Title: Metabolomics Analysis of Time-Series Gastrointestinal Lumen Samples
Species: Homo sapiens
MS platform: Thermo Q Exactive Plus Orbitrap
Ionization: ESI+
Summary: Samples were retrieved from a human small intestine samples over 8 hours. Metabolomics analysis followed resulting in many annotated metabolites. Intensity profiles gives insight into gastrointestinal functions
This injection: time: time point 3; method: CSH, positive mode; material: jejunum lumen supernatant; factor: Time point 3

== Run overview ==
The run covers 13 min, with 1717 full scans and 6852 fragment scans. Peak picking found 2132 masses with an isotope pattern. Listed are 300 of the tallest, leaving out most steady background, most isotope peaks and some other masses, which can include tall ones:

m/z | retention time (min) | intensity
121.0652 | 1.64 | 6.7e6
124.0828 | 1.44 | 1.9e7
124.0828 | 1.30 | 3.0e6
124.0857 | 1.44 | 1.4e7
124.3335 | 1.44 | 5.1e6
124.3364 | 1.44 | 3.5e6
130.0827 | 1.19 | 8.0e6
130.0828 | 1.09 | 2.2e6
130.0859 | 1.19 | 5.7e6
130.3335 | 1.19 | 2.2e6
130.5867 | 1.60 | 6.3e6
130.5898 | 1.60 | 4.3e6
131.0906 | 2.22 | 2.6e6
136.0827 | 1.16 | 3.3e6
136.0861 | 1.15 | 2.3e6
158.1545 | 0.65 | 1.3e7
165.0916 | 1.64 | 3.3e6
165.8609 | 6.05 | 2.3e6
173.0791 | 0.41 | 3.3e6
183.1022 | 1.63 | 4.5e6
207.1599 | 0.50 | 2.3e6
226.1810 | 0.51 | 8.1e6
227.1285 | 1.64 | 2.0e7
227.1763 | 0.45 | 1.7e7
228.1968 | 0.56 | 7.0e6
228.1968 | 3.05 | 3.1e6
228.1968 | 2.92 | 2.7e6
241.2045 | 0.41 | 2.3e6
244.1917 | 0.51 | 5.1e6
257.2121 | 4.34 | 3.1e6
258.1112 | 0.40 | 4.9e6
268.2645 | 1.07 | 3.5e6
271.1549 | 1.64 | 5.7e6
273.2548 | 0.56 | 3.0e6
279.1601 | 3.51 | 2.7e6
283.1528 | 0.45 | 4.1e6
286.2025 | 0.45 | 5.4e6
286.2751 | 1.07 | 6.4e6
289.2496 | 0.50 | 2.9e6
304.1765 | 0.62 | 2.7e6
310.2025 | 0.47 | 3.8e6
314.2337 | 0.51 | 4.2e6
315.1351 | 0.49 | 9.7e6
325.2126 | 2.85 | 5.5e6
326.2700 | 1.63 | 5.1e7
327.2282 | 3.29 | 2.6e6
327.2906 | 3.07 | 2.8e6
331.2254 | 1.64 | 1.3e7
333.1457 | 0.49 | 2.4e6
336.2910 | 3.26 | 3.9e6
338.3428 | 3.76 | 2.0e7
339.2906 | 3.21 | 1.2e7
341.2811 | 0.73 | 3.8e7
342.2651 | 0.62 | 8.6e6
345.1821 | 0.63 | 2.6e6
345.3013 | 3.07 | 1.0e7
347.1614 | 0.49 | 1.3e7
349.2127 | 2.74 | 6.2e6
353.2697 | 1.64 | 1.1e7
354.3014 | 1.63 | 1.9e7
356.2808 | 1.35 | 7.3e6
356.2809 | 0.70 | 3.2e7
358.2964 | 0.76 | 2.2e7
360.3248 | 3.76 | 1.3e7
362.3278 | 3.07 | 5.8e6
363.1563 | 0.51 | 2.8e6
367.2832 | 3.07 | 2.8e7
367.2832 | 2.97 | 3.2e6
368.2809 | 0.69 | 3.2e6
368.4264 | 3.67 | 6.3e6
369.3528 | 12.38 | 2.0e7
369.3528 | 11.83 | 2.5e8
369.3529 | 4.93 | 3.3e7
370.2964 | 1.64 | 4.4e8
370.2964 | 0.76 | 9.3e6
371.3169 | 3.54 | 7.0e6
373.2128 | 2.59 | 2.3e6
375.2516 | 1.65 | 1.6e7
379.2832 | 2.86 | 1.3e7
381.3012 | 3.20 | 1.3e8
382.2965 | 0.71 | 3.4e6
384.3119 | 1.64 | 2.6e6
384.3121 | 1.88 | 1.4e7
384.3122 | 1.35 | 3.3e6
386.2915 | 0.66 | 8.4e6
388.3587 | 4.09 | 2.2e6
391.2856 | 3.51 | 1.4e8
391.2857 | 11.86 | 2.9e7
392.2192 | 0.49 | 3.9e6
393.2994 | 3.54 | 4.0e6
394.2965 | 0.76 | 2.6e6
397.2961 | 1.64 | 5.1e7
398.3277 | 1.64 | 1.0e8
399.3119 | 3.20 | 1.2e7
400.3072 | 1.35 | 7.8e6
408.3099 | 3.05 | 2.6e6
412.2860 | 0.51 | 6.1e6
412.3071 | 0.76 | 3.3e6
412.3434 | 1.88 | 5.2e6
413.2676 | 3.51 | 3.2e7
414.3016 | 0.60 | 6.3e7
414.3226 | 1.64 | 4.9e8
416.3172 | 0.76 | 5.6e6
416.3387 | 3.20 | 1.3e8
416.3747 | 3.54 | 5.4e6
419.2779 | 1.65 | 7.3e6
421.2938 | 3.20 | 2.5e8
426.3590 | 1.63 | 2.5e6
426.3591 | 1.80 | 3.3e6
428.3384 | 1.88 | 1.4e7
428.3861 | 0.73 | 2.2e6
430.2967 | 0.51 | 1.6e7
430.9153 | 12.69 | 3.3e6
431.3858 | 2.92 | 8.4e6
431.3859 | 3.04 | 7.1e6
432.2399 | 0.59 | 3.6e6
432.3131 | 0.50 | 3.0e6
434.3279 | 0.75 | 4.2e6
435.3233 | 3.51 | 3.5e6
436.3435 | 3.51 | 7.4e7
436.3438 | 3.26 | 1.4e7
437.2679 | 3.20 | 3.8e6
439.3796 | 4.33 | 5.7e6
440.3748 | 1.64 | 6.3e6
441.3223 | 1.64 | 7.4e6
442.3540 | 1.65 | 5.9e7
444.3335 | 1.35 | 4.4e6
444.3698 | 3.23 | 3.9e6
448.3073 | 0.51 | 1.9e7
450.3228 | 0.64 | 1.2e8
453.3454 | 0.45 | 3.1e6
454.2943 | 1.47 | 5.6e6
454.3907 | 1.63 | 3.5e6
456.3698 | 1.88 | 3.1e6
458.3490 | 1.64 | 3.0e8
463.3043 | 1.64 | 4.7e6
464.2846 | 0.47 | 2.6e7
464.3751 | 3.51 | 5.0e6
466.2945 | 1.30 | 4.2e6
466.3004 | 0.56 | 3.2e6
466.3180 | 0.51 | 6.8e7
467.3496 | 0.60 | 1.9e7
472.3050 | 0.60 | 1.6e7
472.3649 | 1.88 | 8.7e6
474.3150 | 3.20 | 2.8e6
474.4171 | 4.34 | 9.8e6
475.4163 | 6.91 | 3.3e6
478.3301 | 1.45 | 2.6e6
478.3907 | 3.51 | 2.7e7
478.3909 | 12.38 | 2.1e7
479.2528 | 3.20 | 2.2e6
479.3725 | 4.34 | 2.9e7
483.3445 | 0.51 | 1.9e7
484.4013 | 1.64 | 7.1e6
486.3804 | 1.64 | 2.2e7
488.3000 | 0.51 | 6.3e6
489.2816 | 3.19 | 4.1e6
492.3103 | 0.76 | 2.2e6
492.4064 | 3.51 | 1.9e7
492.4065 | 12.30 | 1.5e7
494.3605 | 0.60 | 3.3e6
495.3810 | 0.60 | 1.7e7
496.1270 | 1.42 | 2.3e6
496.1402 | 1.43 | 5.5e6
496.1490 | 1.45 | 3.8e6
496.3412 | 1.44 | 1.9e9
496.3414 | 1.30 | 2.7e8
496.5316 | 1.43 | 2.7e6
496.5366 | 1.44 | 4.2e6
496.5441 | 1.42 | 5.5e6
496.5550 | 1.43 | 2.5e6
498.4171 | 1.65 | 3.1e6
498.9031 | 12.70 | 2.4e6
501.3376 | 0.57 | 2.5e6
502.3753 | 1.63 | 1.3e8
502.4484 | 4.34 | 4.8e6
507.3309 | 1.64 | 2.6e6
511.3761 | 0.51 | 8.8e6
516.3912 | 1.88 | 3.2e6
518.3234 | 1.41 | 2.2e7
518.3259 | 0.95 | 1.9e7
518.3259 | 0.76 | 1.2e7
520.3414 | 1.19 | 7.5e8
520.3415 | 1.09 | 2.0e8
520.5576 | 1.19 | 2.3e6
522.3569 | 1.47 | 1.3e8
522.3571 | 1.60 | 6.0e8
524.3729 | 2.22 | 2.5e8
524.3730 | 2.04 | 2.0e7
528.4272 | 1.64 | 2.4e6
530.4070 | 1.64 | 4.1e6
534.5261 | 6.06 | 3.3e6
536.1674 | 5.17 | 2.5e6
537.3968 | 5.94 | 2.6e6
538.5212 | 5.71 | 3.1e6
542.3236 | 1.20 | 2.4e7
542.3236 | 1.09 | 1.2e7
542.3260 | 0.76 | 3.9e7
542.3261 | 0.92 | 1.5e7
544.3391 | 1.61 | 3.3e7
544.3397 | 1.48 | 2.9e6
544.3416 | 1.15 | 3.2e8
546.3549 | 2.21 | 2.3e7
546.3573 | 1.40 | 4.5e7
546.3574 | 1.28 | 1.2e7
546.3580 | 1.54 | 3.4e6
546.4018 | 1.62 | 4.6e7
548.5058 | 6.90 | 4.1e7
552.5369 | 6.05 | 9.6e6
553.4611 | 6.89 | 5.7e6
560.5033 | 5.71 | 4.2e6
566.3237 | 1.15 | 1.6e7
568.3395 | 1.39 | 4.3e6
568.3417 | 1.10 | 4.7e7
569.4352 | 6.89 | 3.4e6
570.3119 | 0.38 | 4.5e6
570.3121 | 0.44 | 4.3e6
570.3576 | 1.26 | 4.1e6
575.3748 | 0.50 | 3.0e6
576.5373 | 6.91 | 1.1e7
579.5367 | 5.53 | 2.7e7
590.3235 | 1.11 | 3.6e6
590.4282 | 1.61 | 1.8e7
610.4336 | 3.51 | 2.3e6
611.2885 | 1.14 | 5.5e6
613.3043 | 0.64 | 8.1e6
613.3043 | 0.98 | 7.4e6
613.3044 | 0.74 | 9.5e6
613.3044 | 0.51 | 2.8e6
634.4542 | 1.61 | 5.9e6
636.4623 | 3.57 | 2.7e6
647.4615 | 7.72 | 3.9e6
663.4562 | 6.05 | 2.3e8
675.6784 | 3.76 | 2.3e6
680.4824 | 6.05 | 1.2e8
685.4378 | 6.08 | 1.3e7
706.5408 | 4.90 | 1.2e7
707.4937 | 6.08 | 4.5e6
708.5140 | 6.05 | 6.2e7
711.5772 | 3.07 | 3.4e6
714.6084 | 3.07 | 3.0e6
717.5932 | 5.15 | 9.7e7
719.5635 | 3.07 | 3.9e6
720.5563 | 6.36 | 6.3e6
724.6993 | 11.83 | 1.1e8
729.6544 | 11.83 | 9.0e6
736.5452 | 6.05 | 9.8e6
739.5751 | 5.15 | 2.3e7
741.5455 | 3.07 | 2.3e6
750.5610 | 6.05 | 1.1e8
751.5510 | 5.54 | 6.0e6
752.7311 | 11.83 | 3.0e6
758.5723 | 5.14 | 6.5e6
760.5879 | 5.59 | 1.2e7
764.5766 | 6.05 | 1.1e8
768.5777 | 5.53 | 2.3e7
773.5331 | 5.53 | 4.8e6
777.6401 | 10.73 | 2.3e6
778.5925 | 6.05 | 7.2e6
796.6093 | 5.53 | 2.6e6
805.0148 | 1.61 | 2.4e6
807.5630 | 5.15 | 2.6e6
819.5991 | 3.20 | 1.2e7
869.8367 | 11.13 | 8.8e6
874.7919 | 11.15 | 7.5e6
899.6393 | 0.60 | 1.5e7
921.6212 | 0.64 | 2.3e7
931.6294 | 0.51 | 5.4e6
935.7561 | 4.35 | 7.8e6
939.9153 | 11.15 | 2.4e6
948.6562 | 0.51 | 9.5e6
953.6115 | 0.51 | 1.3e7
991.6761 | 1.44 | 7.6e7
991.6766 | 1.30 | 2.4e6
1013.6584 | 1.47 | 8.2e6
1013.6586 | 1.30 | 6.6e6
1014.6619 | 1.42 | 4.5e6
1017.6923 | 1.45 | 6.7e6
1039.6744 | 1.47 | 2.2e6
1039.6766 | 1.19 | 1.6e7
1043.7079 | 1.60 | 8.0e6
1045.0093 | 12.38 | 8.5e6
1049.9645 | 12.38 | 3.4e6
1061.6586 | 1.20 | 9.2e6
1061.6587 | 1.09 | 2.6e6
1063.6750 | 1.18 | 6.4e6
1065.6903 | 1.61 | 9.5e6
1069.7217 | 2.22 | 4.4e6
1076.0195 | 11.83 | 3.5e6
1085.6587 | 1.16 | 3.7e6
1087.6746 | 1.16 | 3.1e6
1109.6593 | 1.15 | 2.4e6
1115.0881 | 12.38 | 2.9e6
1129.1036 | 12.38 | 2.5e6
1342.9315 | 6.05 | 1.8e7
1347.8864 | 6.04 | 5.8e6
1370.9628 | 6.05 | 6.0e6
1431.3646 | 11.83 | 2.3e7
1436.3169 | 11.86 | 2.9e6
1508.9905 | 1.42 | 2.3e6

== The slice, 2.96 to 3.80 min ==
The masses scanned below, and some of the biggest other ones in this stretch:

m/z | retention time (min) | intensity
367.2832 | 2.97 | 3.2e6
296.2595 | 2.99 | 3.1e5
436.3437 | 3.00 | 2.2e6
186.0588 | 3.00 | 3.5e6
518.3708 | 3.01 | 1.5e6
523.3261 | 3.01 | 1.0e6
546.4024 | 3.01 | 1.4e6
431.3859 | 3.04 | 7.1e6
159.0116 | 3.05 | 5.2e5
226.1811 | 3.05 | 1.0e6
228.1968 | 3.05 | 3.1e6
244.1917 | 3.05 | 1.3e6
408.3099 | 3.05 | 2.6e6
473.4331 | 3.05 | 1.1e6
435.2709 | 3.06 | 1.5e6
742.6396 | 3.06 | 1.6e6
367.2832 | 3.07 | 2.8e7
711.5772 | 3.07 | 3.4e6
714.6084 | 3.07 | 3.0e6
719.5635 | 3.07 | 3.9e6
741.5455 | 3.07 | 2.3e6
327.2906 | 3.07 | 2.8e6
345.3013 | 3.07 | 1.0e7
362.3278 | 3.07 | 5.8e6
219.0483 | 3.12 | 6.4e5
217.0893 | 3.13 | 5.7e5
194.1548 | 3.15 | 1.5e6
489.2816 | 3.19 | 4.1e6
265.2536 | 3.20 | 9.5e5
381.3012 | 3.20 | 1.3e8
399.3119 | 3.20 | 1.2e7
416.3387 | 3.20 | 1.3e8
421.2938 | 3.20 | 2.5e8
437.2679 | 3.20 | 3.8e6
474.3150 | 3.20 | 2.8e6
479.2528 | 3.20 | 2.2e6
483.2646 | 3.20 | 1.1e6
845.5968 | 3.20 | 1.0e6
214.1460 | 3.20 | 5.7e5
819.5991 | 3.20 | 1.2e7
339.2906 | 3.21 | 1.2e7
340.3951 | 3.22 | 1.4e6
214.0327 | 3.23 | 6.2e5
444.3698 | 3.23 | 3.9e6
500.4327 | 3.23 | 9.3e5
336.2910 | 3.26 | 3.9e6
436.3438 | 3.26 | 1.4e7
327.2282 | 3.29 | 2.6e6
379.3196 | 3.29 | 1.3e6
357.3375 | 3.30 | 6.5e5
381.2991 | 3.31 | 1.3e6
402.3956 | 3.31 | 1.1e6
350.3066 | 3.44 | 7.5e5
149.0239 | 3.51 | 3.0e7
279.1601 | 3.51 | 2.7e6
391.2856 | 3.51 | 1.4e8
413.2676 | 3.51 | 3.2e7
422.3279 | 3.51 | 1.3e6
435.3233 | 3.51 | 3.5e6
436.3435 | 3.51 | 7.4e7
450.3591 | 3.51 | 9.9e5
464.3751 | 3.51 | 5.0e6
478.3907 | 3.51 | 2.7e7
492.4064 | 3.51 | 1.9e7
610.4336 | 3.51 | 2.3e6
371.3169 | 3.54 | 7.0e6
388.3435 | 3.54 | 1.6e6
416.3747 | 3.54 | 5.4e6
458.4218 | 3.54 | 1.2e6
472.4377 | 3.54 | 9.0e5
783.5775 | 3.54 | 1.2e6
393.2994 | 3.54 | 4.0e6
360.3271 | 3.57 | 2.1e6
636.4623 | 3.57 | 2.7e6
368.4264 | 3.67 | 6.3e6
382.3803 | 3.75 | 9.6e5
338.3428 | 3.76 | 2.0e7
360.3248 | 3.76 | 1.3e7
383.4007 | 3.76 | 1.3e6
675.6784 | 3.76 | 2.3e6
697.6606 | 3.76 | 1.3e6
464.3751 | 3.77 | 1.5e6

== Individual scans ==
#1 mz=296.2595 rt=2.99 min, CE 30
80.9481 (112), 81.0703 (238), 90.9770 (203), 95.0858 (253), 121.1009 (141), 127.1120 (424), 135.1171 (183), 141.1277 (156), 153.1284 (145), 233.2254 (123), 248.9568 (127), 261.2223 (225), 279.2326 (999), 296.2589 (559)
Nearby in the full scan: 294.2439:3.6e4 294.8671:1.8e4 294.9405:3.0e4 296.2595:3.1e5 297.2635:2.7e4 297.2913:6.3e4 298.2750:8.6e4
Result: Ion formula C18H34NO2+; adduct and structure open. (p = 0.98).
Peak formulas, by exact mass: 296.2589 = C18H34NO2+ precursor | 279.2326 = C18H31O2+ (NH3 lost) | 261.2223 = C18H29O+ (H2O + NH3 lost) | 153.1284 = C10H17O+ | 141.1277 = C9H17O+ | 135.1171 = C10H15+ | 127.1120 = C8H15O+ | 121.1009 = C9H13+ | 95.0858 = C7H11+ | 81.0703 = C6H9+

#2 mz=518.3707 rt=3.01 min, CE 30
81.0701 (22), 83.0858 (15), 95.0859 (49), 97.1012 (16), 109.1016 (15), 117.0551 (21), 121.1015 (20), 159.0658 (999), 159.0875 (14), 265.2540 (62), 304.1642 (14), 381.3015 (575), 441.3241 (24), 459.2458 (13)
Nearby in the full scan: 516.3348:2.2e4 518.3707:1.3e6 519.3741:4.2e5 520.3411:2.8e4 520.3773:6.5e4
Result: C27H52NO8+; most likely C27H48O8 as [M+NH4]+. No structure assigned. (p = 1.00).
Possible structures for C27H48O8 [M+NH4]+ (probability): 2,3-diacetyloxypropyl 12-acetyloxyoctadecanoate, CCCCCCC(CCCCCCCCCCC(=O)OCC(COC(C)=O)OC(C)=O)OC(C)=O, p=0.45 | 1,3-diacetyloxypropan-2-yl 12-acetyloxyoctadecanoate, CCCCCCC(CCCCCCCCCCC(=O)OC(COC(C)=O)COC(C)=O)OC(C)=O, p=0.07 | CCCCCCCC(CCCCCCCCCC(=O)OCC(COC(C)=O)OC(C)=O)OC(C)=O, p=0.06 | 2,3-diacetyloxypropyl 9-acetyloxyoctadecanoate, CCCCCCCCCC(CCCCCCCC(=O)OCC(COC(C)=O)OC(C)=O)OC(C)=O, p=0.04 | 1,3-diacetyloxypropan-2-yl 10-acetyloxyoctadecanoate, CCCCCCCCC(CCCCCCCCC(=O)OC(COC(C)=O)COC(C)=O)OC(C)=O, p=0.03 | something else, p=0.35
Peak formulas, by exact mass: 381.3015 = C23H41O4+ | 265.2540 = C18H33O+ | 159.0658 = C7H11O4+ | 95.0859 = C7H11+

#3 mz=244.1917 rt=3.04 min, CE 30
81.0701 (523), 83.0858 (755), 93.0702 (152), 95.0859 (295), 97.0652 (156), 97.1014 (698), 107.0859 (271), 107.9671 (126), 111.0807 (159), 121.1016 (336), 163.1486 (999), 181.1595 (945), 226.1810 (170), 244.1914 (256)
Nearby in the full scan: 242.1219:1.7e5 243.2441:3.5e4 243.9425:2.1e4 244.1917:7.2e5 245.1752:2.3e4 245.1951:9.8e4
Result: Ion formula C13H26NO3+; adduct and structure open. (p = 1.00).
Peak formulas, by exact mass: 244.1914 = C13H26NO3+ precursor | 226.1810 = C13H24NO2+ (H2O lost) | 181.1595 = C12H21O+ (CH5NO2 lost) | 163.1486 = C12H19+ | 121.1016 = C9H13+ | 111.0807 = C7H11O+ | 107.0859 = C8H11+ | 97.1014 = C7H13+ | 97.0652 = C6H9O+ | 95.0859 = C7H11+ | 93.0702 = C7H9+ | 83.0858 = C6H11+ | 81.0701 = C6H9+

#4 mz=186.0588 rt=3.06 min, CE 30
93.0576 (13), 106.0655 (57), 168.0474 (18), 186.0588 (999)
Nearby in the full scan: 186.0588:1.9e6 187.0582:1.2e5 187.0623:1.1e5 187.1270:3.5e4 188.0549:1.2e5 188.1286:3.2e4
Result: Tentative composition C8H12NO2S+. This spectrum alone may not be enough to confirm it. (p = 0.76).
Peak formulas, by exact mass: 186.0588 = C8H12NO2S+ precursor | 168.0474 = C8H10NOS+ (H2O lost) | 106.0655 = C7H8N+ (CH4O2S lost) | 93.0576 = C6H7N+•

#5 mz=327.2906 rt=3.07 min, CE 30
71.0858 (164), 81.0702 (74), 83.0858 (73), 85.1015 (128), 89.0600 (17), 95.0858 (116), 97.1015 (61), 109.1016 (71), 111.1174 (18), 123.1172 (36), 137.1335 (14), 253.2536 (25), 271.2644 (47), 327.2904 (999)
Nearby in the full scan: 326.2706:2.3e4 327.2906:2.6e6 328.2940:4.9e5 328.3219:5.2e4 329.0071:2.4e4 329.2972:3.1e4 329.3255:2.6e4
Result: Ion formula C20H39O3+; adduct and structure open. (p = 0.99). Class: Glycerolipids.
Peak formulas, by exact mass: 327.2904 = C20H39O3+ precursor | 271.2644 = C17H35O2+ (C3H4O lost) | 253.2536 = C17H33O+ (C3H6O2 lost) | 137.1335 = C10H17+ | 123.1172 = C9H15+ | 111.1174 = C8H15+ | 109.1016 = C8H13+ | 97.1015 = C7H13+ | 95.0858 = C7H11+ | 85.1015 = C6H13+ | 83.0858 = C6H11+ | 81.0702 = C6H9+ | 71.0858 = C5H11+

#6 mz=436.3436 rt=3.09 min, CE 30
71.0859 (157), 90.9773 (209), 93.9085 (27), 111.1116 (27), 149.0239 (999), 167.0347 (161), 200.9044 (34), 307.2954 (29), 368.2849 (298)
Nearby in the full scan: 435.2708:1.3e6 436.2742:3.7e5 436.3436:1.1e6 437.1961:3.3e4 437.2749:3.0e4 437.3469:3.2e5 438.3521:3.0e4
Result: C26H46NO4+; most likely C26H42O4 as [M+NH4]+. No structure assigned. (p = 0.90). Class: Benzene and substituted derivatives.
Possible structures for C26H42O4 [M+NH4]+ (probability): Dinonyl phthalate, CCCCCCCCCOC(=O)c1ccccc1C(=O)OCCCCCCCCC, p=0.11 | Octyl decyl phthalate, CCCCCCCCCCOC(=O)c1ccccc1C(=O)OCCCCCCCC, p=0.05 | 1-O-heptyl 2-O-undecyl benzene-1,2-dicarboxylate, CCCCCCCCCCCOC(=O)c1ccccc1C(=O)OCCCCCCC, p=0.04 | bis(2-ethylheptyl) benzene-1,2-dicarboxylate, CCCCCC(CC)COC(=O)c1ccccc1C(=O)OCC(CC)CCCCC, p=0.03 | something else, p=0.77
Peak formulas, by exact mass: 167.0347 = C8H7O4+ | 149.0239 = C8H5O3+ | 71.0859 = C5H11+

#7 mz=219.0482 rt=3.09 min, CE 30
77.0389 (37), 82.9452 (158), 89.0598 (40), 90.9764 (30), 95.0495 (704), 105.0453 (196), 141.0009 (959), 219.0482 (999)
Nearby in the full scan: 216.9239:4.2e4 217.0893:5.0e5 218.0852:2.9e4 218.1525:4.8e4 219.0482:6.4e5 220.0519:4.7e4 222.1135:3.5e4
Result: [M+H]+ of C12H10O2S, probably Diphenylsulfone, O=S(=O)(c1ccccc1)c1ccccc1. (p = 0.89). Class: Benzene and substituted derivatives.
Possible structures for C12H10O2S [M+H]+ (probability): Diphenylsulfone, O=S(=O)(c1ccccc1)c1ccccc1, p=0.89 | something else, p=0.11
Peak formulas, by exact mass: 219.0482 = C12H11O2S+ precursor | 141.0009 = C6H5O2S+ (*S(=O)(=O)c1ccccc1) | 95.0495 = C6H7O+

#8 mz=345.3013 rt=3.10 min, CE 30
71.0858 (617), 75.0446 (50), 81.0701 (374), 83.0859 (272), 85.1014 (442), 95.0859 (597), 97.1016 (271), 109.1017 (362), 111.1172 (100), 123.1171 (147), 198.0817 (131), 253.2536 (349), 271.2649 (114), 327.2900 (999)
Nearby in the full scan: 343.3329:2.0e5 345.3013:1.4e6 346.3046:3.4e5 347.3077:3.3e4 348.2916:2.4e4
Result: Likely the lipid MG 17:0 (C20H40O4, [M+H]+). (p = 0.76).
Peak formulas, by exact mass: 327.2900 = C20H39O3+ (H2O lost) | 271.2649 = C17H35O2+ (C3H6O2 lost) | 253.2536 = C17H33O+ (C3H8O3 lost) | 123.1171 = C9H15+ | 111.1172 = C8H15+ | 109.1017 = C8H13+ | 97.1016 = C7H13+ | 95.0859 = C7H11+ | 85.1014 = C6H13+ | 83.0859 = C6H11+ | 81.0701 = C6H9+ | 75.0446 = C3H7O2+ | 71.0858 = C5H11+

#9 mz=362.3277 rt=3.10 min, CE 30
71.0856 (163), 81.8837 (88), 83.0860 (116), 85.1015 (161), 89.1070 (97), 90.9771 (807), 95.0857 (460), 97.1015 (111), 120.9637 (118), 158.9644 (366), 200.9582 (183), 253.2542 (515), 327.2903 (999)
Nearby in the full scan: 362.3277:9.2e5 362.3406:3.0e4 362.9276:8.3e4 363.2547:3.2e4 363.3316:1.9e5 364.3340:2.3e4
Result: Appears at about the same time as scan 8, and together they fit one molecule, C20H40O4, as [M+H]+ there and [M+NH4]+ here. A weak lead: MG 17:0, C20H40O4, [M+NH4]+. (p = 0.53).
Peak formulas, by exact mass: 327.2903 = C20H39O3+ (H2O + NH3 lost) | 253.2542 = C17H33O+ | 97.1015 = C7H13+ | 95.0857 = C7H11+ | 85.1015 = C6H13+ | 83.0860 = C6H11+ | 71.0856 = C5H11+

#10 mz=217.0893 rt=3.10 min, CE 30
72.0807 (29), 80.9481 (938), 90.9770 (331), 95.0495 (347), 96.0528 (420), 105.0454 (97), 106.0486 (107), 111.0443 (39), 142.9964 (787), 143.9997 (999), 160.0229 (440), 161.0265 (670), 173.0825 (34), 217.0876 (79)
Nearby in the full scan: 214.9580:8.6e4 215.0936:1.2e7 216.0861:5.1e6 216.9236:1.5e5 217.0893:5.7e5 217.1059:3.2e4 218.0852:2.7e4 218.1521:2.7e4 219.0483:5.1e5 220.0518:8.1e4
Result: Precursor loses C4H8 to 161.0265. Fragments with one fitting formula: 95.0495 C6H7O+. No formula scored well. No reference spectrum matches.

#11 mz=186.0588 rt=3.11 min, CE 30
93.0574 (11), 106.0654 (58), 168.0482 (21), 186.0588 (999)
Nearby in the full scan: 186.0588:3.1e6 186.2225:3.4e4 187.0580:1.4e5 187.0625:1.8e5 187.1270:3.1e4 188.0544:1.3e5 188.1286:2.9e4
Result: Tentative composition C8H12NO2S+. This spectrum alone may not be enough to confirm it. (p = 0.82).
Peak formulas, by exact mass: 186.0588 = C8H12NO2S+ precursor | 168.0482 = C8H10NOS+ (H2O lost) | 106.0654 = C7H8N+ (CH4O2S lost) | 93.0574 = C6H7N+•

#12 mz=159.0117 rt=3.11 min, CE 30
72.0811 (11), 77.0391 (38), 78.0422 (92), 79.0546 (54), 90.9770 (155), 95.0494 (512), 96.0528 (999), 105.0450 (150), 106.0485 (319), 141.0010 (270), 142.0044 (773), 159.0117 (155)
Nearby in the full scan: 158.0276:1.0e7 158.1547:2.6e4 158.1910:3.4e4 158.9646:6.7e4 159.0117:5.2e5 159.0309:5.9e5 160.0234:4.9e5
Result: Ion formula C6H7O3S+; adduct and structure open. Some main peaks are unassigned, so the spectrum may be mixed. The spectrum may be mixed.

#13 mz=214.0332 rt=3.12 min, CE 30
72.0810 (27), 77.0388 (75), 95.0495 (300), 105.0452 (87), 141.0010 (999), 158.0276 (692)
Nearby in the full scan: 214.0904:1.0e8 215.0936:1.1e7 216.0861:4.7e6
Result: No formula scored well. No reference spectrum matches. The spectrum may be mixed.

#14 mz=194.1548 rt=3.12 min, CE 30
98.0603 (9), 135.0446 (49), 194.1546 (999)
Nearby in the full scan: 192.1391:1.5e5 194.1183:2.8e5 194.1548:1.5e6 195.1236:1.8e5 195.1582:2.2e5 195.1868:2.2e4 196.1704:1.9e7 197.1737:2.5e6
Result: Ion formula C12H20NO+; adduct and structure open. Possibly formed in the source.

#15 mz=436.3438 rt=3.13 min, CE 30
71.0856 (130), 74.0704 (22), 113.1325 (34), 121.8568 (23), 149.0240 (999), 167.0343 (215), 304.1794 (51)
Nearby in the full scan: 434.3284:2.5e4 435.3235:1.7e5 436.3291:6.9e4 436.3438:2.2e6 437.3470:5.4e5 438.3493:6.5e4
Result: C26H46NO4+; most likely C26H42O4 as [M+NH4]+. No structure assigned. (p = 0.93). Class: Benzene and substituted derivatives.
Possible structures for C26H42O4 [M+NH4]+ (probability): Dinonyl phthalate, CCCCCCCCCOC(=O)c1ccccc1C(=O)OCCCCCCCCC, p=0.11 | Octyl decyl phthalate, CCCCCCCCCCOC(=O)c1ccccc1C(=O)OCCCCCCCC, p=0.05 | 1-O-heptyl 2-O-undecyl benzene-1,2-dicarboxylate, CCCCCCCCCCCOC(=O)c1ccccc1C(=O)OCCCCCCC, p=0.04 | bis(2-ethylheptyl) benzene-1,2-dicarboxylate, CCCCCC(CC)COC(=O)c1ccccc1C(=O)OCC(CC)CCCCC, p=0.03 | something else, p=0.77
Peak formulas, by exact mass: 167.0343 = C8H7O4+ | 149.0240 = C8H5O3+ | 71.0856 = C5H11+

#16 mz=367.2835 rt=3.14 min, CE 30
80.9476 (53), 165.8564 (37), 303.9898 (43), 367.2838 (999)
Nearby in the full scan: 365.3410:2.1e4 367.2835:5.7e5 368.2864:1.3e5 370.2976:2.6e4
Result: Appears at about the same time as scan 8, and together they fit one molecule, C20H40O4, as [M+H]+ there and [M+Na]+ here. So this ion is probably C20H40NaO4+.

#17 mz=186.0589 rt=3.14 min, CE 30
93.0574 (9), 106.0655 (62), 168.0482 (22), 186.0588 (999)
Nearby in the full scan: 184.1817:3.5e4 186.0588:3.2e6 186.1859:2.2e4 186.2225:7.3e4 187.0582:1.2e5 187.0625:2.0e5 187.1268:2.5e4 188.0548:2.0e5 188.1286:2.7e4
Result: Tentative composition C8H12NO2S+. This spectrum alone may not be enough to confirm it. (p = 0.83).
Peak formulas, by exact mass: 186.0588 = C8H12NO2S+ precursor | 168.0482 = C8H10NOS+ (H2O lost) | 106.0655 = C7H8N+ (CH4O2S lost) | 93.0574 = C6H7N+•

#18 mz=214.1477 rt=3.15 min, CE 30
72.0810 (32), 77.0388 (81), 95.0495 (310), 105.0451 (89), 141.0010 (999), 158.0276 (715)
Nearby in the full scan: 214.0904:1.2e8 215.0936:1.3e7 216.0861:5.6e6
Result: No formula scored well. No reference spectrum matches. The spectrum may be mixed.

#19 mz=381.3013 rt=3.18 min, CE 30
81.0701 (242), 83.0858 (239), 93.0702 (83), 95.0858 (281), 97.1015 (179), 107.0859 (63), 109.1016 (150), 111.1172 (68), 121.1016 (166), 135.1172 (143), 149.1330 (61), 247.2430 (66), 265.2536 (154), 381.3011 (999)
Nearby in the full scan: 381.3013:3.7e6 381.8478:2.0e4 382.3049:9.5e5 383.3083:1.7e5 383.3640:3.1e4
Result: Ion formula C23H41O4+; adduct and structure open. (p = 1.00). Class: Glycerolipids.
Peak formulas, by exact mass: 381.3011 = C23H41O4+ precursor | 265.2536 = C18H33O+ | 247.2430 = C18H31+ | 149.1330 = C11H17+ | 135.1172 = C10H15+ | 121.1016 = C9H13+ | 111.1172 = C8H15+ | 109.1016 = C8H13+ | 107.0859 = C8H11+ | 97.1015 = C7H13+ | 95.0858 = C7H11+ | 93.0702 = C7H9+ | 83.0858 = C6H11+ | 81.0701 = C6H9+

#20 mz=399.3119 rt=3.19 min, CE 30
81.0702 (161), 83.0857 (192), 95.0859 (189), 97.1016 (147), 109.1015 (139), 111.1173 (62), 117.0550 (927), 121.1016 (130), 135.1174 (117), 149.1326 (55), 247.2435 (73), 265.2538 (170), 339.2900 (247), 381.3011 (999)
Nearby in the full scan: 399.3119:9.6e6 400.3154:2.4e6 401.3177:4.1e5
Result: Tentative composition C23H43O5+.
Peak formulas, by exact mass: 381.3011 = C23H41O4+ (H2O lost) | 339.2900 = C21H39O3+ (C2H4O2 lost) | 265.2538 = C18H33O+ | 247.2435 = C18H31+ | 149.1326 = C11H17+ | 135.1174 = C10H15+ | 121.1016 = C9H13+ | 117.0550 = C5H9O3+ | 111.1173 = C8H15+ | 109.1015 = C8H13+ | 97.1016 = C7H13+ | 95.0859 = C7H11+ | 83.0857 = C6H11+ | 81.0702 = C6H9+

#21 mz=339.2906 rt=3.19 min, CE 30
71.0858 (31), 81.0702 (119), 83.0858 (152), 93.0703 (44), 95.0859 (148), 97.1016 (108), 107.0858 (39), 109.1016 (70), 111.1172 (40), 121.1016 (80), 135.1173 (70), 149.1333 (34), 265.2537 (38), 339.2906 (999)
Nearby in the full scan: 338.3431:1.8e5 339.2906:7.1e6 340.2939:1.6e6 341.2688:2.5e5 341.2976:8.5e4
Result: Elutes with scan 20, whose fragments include this mass, so it may be a piece broken off in the ion source. Without that clue: Ion formula C21H39O3+; adduct and structure open. (p = 1.00). Class: Glycerolipids. Possibly formed in the source.
Peak formulas, by exact mass: 339.2906 = C21H39O3+ precursor | 265.2537 = C18H33O+ (C3H6O2 lost) | 149.1333 = C11H17+ | 135.1173 = C10H15+ | 121.1016 = C9H13+ | 111.1172 = C8H15+ | 109.1016 = C8H13+ | 107.0858 = C8H11+ | 97.1016 = C7H13+ | 95.0859 = C7H11+ | 93.0703 = C7H9+ | 83.0858 = C6H11+ | 81.0702 = C6H9+ | 71.0858 = C5H11+

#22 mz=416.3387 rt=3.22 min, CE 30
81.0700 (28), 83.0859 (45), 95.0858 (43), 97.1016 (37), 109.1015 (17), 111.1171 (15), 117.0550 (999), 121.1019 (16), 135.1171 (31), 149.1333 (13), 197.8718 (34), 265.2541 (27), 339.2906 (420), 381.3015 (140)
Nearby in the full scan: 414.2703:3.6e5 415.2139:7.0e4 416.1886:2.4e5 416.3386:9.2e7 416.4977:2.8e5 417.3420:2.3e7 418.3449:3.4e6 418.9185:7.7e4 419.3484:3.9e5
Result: Elutes with scan 20, and together they fit one molecule, C23H42O5, as [M+H]+ there and [M+NH4]+ here. The ion is then C23H46NO5+.
Peak formulas, by exact mass: 381.3015 = C23H41O4+ (H2O + NH3 lost) | 339.2906 = C21H39O3+ (C2H7NO2 lost) | 117.0550 = C5H9O3+ | 95.0858 = C7H11+ | 83.0859 = C6H11+

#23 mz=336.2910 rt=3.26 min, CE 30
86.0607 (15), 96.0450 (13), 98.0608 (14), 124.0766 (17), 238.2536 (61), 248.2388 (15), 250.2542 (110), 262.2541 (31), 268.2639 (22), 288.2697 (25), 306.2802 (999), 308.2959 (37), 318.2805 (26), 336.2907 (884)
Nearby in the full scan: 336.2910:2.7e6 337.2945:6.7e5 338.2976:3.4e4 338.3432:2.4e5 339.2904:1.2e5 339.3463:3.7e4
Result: Ion formula C21H38NO2+; adduct and structure open. (p = 0.97).
Peak formulas, by exact mass: 336.2907 = C21H38NO2+ precursor | 306.2802 = C20H36NO+ (CH2O lost) | 250.2542 = C17H32N+ (C4H6O2 lost) | 238.2536 = C16H32N+ (C5H6O2 lost)

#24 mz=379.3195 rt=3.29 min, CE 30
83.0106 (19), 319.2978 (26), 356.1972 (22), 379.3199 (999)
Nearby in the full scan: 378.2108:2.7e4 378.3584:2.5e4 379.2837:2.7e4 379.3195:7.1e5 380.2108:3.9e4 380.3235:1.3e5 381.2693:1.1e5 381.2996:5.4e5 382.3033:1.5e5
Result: C22H44NaO3+; most likely C22H44O3 as [M+Na]+. No structure assigned. (p = 0.92).
Peak formulas, by exact mass: 379.3199 = C22H44NaO3+ precursor | 319.2978 = C20H40NaO+ (C2H4O2 lost) | 83.0106 = C2H4NaO2+

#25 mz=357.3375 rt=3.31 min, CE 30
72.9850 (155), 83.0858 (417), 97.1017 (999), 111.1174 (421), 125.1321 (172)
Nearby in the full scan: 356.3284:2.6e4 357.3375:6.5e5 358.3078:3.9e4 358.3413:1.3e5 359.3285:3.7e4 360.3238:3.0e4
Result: Comes out with scan 24, and the two masses fit one molecule, C22H44O3, as [M+Na]+ there and [M+H]+ here. The ion is then C22H45O3+.
Possible structures for C22H44O3 [M+H]+ (probability): 9-hydroxydocosanoic acid, CCCCCCCCCCCCCC(O)CCCCCCCC(=O)O, p=0.28 | 14-hydroxydocosanoic acid, CCCCCCCCC(O)CCCCCCCCCCCCC(=O)O, p=0.12 | butyl 12-hydroxyoctadecanoate, CCCCCCC(O)CCCCCCCCCCC(=O)OCCCC, p=0.08 | 12-hydroxydocosanoic acid, CCCCCCCCCCC(O)CCCCCCCCCCC(=O)O (in silico), p=0.03 | something else, p=0.49
Peak formulas, by exact mass: 125.1321 = C9H17+ | 111.1174 = C8H15+ | 97.1017 = C7H13+ | 83.0858 = C6H11+

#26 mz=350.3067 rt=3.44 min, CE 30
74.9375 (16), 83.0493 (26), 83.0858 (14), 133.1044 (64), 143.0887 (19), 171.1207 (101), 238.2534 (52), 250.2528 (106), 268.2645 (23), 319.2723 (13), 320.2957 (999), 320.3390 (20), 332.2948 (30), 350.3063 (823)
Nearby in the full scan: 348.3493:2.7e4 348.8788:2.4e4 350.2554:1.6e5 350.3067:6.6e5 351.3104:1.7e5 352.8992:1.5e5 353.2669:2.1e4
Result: Ion formula C22H40NO2+; adduct and structure open. (p = 0.94).
Peak formulas, by exact mass: 350.3063 = C22H40NO2+ precursor | 320.2957 = C21H38NO+ (CH2O lost) | 250.2528 = C17H32N+ | 238.2534 = C16H32N+

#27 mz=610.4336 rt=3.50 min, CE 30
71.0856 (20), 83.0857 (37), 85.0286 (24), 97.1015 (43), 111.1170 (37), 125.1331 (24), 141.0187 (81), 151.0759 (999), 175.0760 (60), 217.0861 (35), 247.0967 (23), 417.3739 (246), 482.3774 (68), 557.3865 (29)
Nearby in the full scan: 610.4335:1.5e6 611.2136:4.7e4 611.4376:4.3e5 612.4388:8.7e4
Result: Ion formula C34H60NO8+; adduct and structure open. (p = 1.00). Class: Prenol lipids.
Peak formulas, by exact mass: 417.3739 = C28H49O2+ | 175.0760 = C11H11O2+ | 151.0759 = C9H11O2+ | 141.0187 = C6H5O4+ | 97.1015 = C7H13+

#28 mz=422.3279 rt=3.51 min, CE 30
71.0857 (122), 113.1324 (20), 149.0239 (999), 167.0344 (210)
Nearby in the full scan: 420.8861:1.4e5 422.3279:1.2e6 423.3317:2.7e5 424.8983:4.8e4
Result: C25H44NO4+; most likely C25H40O4 as [M+NH4]+. No structure assigned. (p = 0.94). Class: Benzene and substituted derivatives.
Peak formulas, by exact mass: 167.0344 = C8H7O4+ | 149.0239 = C8H5O3+ | 71.0857 = C5H11+

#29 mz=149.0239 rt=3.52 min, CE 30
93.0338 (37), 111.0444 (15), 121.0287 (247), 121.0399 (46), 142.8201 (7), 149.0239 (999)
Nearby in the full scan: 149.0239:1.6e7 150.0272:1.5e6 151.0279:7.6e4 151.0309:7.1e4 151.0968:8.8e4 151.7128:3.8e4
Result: Ion formula C8H5O3+; adduct and structure open. Possibly formed in the source. (p = 1.00).
Peak formulas, by exact mass: 149.0239 = C8H5O3+ precursor | 121.0287 = C7H5O2+ (CO lost) | 93.0338 = C6H5O+ (C2O2 lost)

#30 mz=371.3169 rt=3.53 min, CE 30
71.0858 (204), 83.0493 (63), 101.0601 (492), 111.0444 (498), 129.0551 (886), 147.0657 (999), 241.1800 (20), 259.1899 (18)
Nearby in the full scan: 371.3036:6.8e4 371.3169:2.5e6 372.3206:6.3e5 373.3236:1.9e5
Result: Di(2-ethylhexyl) adipate, C22H42O4, [M+H]+, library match (level 2). SMILES CCCCC(CC)COC(=O)CCCCC(=O)OCC(CC)CCCC. (Fatty Acyls).
Peak formulas, by exact mass: 241.1800 = C14H25O3+ (*C(=O)CCCCC(=O)OCC(CC)CCCC) | 147.0657 = C6H11O4+ | 129.0551 = C6H9O3+ | 111.0444 = C6H7O2+ | 101.0601 = C5H9O2+ | 71.0858 = C5H11+

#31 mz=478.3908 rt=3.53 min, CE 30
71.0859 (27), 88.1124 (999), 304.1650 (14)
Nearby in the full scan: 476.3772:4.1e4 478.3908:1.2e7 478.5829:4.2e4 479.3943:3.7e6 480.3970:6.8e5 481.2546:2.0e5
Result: Ion formula C29H52NO4+; adduct and structure open. (p = 0.92). Class: Steroids and steroid derivatives.
Peak formulas, by exact mass: 88.1124 = C5H14N+

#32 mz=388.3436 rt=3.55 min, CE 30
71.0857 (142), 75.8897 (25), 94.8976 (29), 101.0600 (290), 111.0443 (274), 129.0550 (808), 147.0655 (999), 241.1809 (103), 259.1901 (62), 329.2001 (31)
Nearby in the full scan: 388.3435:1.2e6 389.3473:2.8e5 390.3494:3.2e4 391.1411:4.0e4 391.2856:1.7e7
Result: Appears at about the same time as scan 30, and together they fit one molecule, C22H42O4, as [M+H]+ there and [M+NH4]+ here. The ion is then C22H46NO4+.
Peak formulas, by exact mass: 147.0655 = C6H11O4+ | 129.0550 = C6H9O3+ | 111.0443 = C6H7O2+ | 101.0600 = C5H9O2+ | 71.0857 = C5H11+

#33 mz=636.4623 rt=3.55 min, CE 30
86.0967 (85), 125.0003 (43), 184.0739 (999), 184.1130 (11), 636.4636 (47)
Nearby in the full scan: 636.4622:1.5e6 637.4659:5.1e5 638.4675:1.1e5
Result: Lipid PC 25:0 (C33H66NO8P, [M+H]+); chains and positions are not fixed. (p = 0.98).
Peak formulas, by exact mass: 636.4636 = C33H67NO8P+ precursor | 184.0739 = C5H15NO4P+ | 125.0003 = C2H6O4P+ | 86.0967 = C5H12N+

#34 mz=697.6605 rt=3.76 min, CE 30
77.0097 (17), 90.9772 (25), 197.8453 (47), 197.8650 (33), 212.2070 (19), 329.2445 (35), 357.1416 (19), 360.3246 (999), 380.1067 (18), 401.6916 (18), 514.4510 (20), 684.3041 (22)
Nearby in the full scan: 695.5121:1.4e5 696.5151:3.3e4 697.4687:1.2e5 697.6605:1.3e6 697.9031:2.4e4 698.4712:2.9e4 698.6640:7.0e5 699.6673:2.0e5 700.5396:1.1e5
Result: Ion formula C44H86N2NaO2+; adduct and structure open. Another ion of the same compound would help confirm this. (p = 0.97).
Peak formulas, by exact mass: 360.3246 = C22H43NNaO+

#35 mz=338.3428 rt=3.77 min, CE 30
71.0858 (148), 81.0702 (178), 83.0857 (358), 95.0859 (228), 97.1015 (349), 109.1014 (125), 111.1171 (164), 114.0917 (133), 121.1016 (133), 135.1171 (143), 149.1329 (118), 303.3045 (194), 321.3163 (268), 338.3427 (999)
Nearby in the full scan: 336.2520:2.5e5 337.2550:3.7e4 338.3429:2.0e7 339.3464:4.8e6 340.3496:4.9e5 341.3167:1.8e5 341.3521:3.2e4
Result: Ion formula C22H44NO+; adduct and structure open. (p = 1.00). Class: Fatty Acyls. Possibly formed in the source.
Peak formulas, by exact mass: 338.3427 = C22H44NO+ precursor | 321.3163 = C22H41O+ (NH3 lost) | 149.1329 = C11H17+ | 135.1171 = C10H15+ | 121.1016 = C9H13+ | 114.0917 = C6H12NO+ | 111.1171 = C8H15+ | 109.1014 = C8H13+ | 97.1015 = C7H13+ | 95.0859 = C7H11+ | 83.0857 = C6H11+ | 81.0702 = C6H9+ | 71.0858 = C5H11+

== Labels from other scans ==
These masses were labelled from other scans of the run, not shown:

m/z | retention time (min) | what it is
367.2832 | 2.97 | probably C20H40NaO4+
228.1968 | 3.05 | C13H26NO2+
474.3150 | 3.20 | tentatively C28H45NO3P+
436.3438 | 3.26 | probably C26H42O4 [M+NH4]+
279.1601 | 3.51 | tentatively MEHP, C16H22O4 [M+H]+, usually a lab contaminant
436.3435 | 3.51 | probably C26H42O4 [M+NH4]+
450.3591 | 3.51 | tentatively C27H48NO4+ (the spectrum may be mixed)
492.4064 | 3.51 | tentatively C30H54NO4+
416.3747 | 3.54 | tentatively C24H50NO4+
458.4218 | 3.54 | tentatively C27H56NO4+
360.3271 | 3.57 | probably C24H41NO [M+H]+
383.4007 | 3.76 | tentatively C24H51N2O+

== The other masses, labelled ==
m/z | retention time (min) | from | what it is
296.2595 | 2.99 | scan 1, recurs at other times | C18H34NO2+ (perhaps background, or a peak's tail)
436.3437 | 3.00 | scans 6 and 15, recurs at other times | probably C26H42O4 [M+NH4]+ (perhaps background, or a peak's tail)
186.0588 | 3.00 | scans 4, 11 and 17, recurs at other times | tentatively C8H12NO2S+ (perhaps background, or a peak's tail)
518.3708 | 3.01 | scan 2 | probably C27H48O8 [M+NH4]+
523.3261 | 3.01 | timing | probably [M+Na]+ of the molecule that gives 518.3708 (C27H48O8)
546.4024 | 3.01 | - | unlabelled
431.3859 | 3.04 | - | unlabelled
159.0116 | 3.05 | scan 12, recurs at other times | probably C6H7O3S+ (the spectrum may be mixed) (perhaps background, or a peak's tail)
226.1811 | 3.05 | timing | probably an in-source fragment of the molecule that gives 244.1917 (C13H26NO3+)
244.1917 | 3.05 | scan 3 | C13H26NO3+
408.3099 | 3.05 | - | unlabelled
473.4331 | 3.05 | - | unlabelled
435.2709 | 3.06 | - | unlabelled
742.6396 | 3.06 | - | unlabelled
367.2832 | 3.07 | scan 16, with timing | probably [M+Na]+ of the molecule that gives 345.3013 (likely MG 17:0)
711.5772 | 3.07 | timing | probably [2M+Na]+ of the molecule that gives 345.3013 (likely MG 17:0)
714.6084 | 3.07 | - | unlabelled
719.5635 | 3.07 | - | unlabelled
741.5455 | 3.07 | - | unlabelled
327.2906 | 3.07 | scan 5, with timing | probably [M+H-H2O]+ of the molecule that gives 345.3013 (likely MG 17:0)
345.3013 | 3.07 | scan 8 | likely MG 17:0, C20H40O4 [M+H]+
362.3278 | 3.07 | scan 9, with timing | probably [M+NH4]+ of the molecule that gives 345.3013 (likely MG 17:0)
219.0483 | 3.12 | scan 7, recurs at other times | likely Diphenylsulfone, C12H10O2S [M+H]+, usually a lab contaminant (perhaps background, or a peak's tail)
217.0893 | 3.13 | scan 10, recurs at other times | unlabelled (perhaps background, or a peak's tail)
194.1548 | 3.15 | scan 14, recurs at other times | probably C12H20NO+ (perhaps background, or a peak's tail)
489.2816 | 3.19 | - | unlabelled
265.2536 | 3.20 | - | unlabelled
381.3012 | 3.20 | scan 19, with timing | probably [M+H-H2O]+ of the molecule that gives 416.3387 (C23H42O5)
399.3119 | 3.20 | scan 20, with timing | probably [M+H]+ of the molecule that gives 416.3387 (C23H42O5)
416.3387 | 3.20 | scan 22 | C23H46NO5+, which with 399.3119, 421.2938, 437.2679, 381.3012, 819.5991 and 339.2906 fits [M+NH4]+ of C23H42O5
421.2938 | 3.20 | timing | probably [M+Na]+ of the molecule that gives 416.3387 (C23H42O5)
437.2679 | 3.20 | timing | probably [M+K]+ of the molecule that gives 416.3387 (C23H42O5)
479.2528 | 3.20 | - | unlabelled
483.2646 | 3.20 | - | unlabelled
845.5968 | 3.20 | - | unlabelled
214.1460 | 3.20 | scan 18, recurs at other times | unlabelled (perhaps background, or a peak's tail)
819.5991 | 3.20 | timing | probably [2M+Na]+ of the molecule that gives 416.3387 (C23H42O5)
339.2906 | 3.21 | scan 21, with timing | C21H39O3+, probably an in-source fragment of the molecule that gives 416.3387 (C23H42O5)
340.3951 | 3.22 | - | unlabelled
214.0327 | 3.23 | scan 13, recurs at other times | unlabelled (perhaps background, or a peak's tail)
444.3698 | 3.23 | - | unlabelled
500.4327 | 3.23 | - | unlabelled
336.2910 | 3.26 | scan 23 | C21H38NO2+
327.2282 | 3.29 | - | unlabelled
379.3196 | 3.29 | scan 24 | probably C22H44O3 [M+Na]+
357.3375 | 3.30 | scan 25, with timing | probably [M+H]+ of the molecule that gives 379.3196 (C22H44O3)
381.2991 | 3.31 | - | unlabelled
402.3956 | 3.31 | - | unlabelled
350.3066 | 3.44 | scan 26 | C22H40NO2+
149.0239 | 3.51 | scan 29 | C8H5O3+
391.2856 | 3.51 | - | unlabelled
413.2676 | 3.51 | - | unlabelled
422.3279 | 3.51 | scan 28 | probably C25H40O4 [M+NH4]+
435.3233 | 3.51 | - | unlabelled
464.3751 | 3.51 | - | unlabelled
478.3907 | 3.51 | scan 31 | C29H52NO4+
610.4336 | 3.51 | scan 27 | C34H60NO8+
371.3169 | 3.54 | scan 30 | putatively Di(2-ethylhexyl) adipate, C22H42O4 [M+H]+, usually a lab contaminant
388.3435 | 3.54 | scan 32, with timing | probably [M+NH4]+ of the molecule that gives 371.3169 (putatively Di(2-ethylhexyl) adipate), usually a lab contaminant
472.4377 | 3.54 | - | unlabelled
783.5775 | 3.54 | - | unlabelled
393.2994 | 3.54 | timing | probably [M+Na]+ of the molecule that gives 371.3169 (putatively Di(2-ethylhexyl) adipate), usually a lab contaminant
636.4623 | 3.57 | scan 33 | PC 25:0, C33H66NO8P [M+H]+
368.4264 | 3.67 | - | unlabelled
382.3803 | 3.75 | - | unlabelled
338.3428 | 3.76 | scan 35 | C22H44NO+, which with 360.3248, 675.6784 and 697.6606 fits [M+H]+ of C22H43NO
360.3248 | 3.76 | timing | probably [M+Na]+ of the molecule that gives 338.3428 (C22H43NO)
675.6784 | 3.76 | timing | probably [2M+H]+ of the molecule that gives 338.3428 (C22H43NO)
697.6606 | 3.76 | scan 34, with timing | probably [2M+Na]+ of the molecule that gives 338.3428 (C22H43NO)
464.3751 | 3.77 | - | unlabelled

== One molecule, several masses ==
- At 3.01 min, 2 masses probably come from one molecule, C27H48O8: 518.3708 [M+NH4]+ and 523.3261 [M+Na]+.
- At 3.07 min, 5 masses probably come from one molecule, likely MG 17:0 (C20H40O4): 345.3013 [M+H]+, 367.2832 [M+Na]+, 362.3278 [M+NH4]+, 327.2906 [M+H-H2O]+ and 711.5772 [2M+Na]+.
- At 3.20 min, 7 masses probably come from one molecule, C23H42O5: 416.3387 [M+NH4]+, 399.3119 [M+H]+, 421.2938 [M+Na]+, 437.2679 [M+K]+, 381.3012 [M+H-H2O]+, 819.5991 [2M+Na]+ and 339.2906 fragment.
- At 3.29 min, 2 masses probably come from one molecule, C22H44O3: 379.3196 [M+Na]+ and 357.3375 [M+H]+.
- At 3.54 min, 3 masses probably come from one molecule, putatively Di(2-ethylhexyl) adipate (C22H42O4), usually a lab contaminant: 371.3169 [M+H]+, 393.2994 [M+Na]+ and 388.3435 [M+NH4]+.
- At 3.76 min, 4 masses probably come from one molecule, C22H43NO: 338.3428 [M+H]+, 360.3248 [M+Na]+, 675.6784 [2M+H]+ and 697.6606 [2M+Na]+.